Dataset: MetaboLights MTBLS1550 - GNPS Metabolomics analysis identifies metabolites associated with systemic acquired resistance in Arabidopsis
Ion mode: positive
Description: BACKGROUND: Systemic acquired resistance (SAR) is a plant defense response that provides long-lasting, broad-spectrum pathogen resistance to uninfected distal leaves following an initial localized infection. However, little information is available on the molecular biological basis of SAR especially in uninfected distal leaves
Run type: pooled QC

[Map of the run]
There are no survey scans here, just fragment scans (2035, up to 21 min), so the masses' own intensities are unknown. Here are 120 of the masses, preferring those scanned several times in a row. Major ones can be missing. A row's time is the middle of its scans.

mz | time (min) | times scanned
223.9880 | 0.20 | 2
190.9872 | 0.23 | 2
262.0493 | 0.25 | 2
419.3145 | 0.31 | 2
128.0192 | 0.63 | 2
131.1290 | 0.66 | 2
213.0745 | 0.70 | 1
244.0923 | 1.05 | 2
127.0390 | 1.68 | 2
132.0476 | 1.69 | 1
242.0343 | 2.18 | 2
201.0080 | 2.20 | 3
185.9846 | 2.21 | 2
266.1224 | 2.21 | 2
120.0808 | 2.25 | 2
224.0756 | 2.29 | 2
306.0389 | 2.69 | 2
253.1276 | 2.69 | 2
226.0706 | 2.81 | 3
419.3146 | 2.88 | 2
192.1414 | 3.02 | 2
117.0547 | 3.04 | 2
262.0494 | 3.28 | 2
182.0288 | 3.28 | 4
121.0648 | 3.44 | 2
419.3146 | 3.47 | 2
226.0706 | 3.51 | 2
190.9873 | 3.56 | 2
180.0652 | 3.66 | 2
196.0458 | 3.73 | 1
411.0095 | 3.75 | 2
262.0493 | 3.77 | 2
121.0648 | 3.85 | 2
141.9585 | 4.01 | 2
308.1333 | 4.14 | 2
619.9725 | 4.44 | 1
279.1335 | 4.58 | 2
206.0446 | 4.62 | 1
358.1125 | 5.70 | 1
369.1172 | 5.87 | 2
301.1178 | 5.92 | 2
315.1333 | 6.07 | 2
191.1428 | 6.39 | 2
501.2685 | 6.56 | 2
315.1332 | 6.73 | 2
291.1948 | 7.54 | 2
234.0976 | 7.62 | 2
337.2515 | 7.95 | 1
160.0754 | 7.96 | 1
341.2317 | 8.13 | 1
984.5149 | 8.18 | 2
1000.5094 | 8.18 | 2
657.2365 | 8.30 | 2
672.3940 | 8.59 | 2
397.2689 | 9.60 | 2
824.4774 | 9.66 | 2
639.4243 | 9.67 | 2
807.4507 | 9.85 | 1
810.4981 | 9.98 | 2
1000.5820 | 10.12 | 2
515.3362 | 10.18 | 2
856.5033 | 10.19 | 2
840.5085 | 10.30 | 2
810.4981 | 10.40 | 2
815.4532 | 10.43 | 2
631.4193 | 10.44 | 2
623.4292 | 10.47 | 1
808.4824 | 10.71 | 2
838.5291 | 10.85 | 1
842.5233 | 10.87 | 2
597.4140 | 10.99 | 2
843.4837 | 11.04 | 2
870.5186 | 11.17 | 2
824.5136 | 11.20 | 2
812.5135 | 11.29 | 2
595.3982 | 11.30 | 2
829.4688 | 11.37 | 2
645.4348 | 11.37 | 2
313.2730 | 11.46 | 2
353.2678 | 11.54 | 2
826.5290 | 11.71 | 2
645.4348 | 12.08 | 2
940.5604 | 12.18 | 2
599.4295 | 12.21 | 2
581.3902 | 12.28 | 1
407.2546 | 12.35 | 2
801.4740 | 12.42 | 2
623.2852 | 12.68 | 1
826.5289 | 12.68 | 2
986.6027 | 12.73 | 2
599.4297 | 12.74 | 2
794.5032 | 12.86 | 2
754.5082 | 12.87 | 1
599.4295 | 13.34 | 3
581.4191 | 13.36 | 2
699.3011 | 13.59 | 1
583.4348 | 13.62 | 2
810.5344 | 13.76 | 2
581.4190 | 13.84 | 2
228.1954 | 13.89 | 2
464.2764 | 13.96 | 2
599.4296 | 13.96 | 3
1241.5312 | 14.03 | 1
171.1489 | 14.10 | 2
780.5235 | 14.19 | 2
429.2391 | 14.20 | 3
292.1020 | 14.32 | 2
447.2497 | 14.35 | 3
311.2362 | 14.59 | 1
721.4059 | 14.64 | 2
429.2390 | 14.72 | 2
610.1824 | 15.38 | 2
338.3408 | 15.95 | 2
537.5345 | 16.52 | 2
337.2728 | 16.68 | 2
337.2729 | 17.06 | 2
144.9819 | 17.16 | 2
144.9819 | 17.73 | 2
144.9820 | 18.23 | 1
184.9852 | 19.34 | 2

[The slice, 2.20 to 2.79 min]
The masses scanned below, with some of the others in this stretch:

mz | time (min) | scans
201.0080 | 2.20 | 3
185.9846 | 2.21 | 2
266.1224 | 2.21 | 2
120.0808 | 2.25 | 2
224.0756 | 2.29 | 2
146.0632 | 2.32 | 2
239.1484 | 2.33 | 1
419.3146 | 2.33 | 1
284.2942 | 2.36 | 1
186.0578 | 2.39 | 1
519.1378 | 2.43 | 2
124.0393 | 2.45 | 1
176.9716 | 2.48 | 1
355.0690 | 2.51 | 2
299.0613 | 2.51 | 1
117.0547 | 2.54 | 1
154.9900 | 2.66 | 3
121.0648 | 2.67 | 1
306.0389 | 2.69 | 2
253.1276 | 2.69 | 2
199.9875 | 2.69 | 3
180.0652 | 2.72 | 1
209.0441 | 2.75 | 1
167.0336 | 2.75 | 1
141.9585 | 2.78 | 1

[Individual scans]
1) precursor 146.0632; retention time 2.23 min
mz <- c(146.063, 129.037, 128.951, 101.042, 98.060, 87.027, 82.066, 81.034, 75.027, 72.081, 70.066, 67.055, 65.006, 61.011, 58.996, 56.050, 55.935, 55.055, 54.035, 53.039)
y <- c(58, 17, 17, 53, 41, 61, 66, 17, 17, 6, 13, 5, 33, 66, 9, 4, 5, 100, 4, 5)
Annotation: Tentatively 5-methylsulfinylpentyl nitrile, C[S+]([O-])CCCCC#N (C6H11NOS, [M+H]+). Likely class: Sulfoxides.
Peaks:
  146.063 C6H12NOS+ (precursor)
  129.037 C6H9OS+
  101.042 C5H9S+
  98.060 C5H8NO+
  87.027 C4H7S+
  82.066 C5H8N+
  81.034 C5H5O+
  75.027 C3H7S+
  72.081 C4H10N+
  70.066 C4H8N+
  67.055 C5H7+
  65.006 CH5OS+
  61.011 C2H5S+
  58.996 C2H3S+
  55.055 C4H7+
  53.039 C4H5+
Structure candidates for C6H11NOS [M+H]+, most likely first:
  5-methylsulfinylpentyl nitrile, C[S+]([O-])CCCCC#N, p=0.66
  not listed, p=0.34

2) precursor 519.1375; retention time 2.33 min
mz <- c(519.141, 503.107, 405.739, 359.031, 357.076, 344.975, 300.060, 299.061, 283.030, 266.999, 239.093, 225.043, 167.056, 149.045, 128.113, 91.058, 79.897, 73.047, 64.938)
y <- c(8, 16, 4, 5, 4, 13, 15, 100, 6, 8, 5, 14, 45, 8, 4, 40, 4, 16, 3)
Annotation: Reads as siloxane background ion.

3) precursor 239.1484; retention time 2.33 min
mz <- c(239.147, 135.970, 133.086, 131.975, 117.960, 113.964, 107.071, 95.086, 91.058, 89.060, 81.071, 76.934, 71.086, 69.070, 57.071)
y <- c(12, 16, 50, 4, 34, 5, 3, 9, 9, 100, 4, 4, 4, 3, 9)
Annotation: [M+H]+ of C10H22O6; a weak lead is pentaethylene glycol, OCCOCCOCCOCCOCCO or something close to it. Likely class: Organooxygen compounds.
Peaks:
  239.147 C10H23O6+ (precursor)
  133.086 C6H13O3+
  95.086 C7H11+
  89.060 C4H9O2+
  81.071 C6H9+
  57.071 C4H9+
Structure candidates for C10H22O6 [M+H]+, most likely first:
  pentaethylene glycol, OCCOCCOCCOCCOCCO, p=0.45
  not listed, p=0.55

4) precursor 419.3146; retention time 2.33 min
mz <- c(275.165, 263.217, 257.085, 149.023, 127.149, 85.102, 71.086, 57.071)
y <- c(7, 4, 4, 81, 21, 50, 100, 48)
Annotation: Ion C26H43O4+, likely [M+H]+ of C26H42O4; structure open.
Peaks:
  275.165 C17H23O3+
  149.023 C8H5O3+
  127.149 C9H19+
  85.102 C6H13+
  71.086 C5H11+
  57.071 C4H9+

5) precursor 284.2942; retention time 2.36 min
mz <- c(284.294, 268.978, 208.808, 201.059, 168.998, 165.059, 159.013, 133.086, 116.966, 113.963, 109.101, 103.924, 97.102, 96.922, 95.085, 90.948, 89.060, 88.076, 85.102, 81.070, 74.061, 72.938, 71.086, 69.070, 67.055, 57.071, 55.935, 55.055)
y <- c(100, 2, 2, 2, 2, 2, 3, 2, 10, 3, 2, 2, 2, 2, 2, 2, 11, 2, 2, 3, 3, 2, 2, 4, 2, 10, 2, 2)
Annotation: Ion C18H38NO+, likely [M+H]+ of C18H37NO; structure open.

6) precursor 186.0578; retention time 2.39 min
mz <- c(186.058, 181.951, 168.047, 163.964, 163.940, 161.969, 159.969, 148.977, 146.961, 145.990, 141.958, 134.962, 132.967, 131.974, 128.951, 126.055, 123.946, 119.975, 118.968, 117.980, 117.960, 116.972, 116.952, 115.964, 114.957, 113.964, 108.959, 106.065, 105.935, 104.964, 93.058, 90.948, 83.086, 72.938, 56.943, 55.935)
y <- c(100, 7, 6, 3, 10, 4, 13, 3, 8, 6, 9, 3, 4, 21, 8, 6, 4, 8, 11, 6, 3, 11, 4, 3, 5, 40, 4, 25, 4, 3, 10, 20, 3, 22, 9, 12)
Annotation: Ion formula probably C8H12NO2S+. This spectrum alone may not be enough to confirm it.

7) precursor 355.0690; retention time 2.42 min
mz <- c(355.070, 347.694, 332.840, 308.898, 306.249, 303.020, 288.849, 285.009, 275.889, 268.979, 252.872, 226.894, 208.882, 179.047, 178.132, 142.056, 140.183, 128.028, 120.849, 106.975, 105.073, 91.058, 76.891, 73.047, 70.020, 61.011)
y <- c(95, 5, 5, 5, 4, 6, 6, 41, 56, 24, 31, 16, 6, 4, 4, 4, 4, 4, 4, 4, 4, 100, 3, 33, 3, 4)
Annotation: Reads as siloxane background ion. A better scan would help confirm this.

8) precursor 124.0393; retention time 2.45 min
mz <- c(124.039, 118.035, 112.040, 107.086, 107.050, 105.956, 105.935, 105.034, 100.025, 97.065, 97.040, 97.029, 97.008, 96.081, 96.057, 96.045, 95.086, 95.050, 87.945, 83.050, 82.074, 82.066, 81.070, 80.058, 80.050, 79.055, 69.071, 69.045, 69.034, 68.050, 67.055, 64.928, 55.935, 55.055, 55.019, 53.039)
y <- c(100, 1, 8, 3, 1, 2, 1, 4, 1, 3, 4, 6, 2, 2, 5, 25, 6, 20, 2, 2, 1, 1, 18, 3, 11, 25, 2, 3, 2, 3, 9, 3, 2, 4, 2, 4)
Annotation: Ion formula probably C6H6NO2+. This spectrum alone may not be enough to confirm it.

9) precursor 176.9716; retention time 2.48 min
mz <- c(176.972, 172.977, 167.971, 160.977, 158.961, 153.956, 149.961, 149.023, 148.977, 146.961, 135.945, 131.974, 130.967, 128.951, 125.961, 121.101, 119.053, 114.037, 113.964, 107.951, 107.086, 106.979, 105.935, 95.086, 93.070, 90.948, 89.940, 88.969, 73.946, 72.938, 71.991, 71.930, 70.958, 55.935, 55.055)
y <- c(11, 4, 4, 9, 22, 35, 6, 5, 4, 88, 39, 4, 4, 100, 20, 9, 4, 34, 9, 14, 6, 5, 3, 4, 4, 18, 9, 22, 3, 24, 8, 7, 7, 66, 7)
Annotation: Reads as inorganic or metal-containing ion.

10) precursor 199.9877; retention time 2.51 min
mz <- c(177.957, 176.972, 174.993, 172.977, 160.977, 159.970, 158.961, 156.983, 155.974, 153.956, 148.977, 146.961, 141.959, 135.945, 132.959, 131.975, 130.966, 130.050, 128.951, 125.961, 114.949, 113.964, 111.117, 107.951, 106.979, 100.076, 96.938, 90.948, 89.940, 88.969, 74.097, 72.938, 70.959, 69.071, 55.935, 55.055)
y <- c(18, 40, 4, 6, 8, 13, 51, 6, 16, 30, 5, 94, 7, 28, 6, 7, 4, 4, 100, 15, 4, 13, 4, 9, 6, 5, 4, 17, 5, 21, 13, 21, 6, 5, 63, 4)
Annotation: Reads as inorganic or metal-containing ion.

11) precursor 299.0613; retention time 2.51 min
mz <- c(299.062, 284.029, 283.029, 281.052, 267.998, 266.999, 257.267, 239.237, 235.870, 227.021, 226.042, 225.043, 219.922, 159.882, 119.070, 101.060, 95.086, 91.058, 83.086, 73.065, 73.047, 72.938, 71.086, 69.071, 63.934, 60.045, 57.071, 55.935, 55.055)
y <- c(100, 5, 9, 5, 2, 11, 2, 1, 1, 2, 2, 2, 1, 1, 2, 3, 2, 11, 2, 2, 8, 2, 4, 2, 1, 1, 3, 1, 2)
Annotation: Likely iron adduct ion: FeC9H23O5S+.

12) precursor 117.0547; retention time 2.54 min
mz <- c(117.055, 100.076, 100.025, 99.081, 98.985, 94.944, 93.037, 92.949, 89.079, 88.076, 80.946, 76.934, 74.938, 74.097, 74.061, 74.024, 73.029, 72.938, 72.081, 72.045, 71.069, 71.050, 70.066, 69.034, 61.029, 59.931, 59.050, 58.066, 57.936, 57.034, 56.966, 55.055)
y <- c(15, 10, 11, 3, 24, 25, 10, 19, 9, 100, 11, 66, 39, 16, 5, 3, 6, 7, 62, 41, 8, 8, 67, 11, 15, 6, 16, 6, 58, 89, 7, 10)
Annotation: Precursor loses C2H4O2 to 57.034. By mass alone: 73.029 C3H5O2+, 72.045 C3H6NO+, 71.050 C4H7O+, 69.034 C4H5O+. No formula scored well. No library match.

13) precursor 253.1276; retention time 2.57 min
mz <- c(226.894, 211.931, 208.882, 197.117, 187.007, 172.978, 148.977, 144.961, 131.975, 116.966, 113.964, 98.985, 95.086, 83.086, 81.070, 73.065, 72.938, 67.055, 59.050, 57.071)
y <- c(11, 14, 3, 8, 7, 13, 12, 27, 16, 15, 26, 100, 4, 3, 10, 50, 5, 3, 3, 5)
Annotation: Ion formula probably C10H21O7+. This spectrum alone may not be enough to confirm it. Some main peaks are unassigned, so the spectrum may be mixed.

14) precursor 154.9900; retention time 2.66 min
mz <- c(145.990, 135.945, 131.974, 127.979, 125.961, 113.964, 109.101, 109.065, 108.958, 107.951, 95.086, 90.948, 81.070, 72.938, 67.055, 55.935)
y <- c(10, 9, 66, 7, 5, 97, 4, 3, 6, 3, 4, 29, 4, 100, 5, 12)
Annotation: Reads as inorganic or metal-containing ion.

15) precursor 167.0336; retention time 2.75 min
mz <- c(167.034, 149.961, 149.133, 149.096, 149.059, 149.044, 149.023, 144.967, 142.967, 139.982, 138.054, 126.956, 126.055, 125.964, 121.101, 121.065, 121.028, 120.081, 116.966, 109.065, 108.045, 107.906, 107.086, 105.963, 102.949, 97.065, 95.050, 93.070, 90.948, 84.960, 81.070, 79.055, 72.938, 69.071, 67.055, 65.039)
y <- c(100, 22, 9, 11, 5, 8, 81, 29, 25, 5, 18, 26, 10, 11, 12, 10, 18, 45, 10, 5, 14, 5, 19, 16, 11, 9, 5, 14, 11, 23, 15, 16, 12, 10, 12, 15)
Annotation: Precursor loses H2O to 149.023, CH2O2 to 121.028. By mass alone: 149.023 C8H5O3+, 95.050 C6H7O+, 79.055 C6H7+, 67.055 C5H7+. No formula scored well. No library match.

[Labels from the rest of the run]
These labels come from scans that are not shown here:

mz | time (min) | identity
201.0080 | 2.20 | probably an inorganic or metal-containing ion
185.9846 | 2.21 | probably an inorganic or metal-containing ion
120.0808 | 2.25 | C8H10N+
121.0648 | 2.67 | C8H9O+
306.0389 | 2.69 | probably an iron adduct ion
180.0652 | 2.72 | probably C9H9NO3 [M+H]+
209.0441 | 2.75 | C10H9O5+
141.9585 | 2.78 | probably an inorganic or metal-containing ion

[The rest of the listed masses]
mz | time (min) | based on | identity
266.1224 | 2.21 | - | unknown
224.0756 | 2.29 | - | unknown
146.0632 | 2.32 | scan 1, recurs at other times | tentatively 5-methylsulfinylpentyl nitrile, C6H11NOS [M+H]+ (perhaps background, or a peak's tail)
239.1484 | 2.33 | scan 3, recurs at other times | tentatively pentaethylene glycol or an isomer, C10H22O6 [M+H]+, usually a lab contaminant (perhaps background, or a peak's tail)
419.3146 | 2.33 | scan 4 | probably C26H42O4 [M+H]+
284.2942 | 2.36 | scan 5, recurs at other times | probably C18H37NO [M+H]+ (perhaps background, or a peak's tail)
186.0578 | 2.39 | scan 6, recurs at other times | tentatively C8H12NO2S+ (perhaps background, or a peak's tail)
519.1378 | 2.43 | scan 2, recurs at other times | probably a siloxane background ion (perhaps background, or a peak's tail)
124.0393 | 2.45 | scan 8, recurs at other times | tentatively C6H6NO2+ (perhaps background, or a peak's tail)
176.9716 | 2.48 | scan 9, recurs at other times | probably an inorganic or metal-containing ion (perhaps background, or a peak's tail)
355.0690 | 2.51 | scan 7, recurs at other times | probably a siloxane background ion (perhaps background, or a peak's tail)
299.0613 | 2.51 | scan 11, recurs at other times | probably an iron adduct ion (perhaps background, or a peak's tail)
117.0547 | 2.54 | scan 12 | unknown
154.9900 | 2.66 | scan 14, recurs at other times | probably an inorganic or metal-containing ion (perhaps background, or a peak's tail)
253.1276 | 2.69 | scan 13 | tentatively C10H21O7+ (the spectrum may be mixed)
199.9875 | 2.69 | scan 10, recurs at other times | probably an inorganic or metal-containing ion (perhaps background, or a peak's tail)
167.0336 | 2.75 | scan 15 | unknown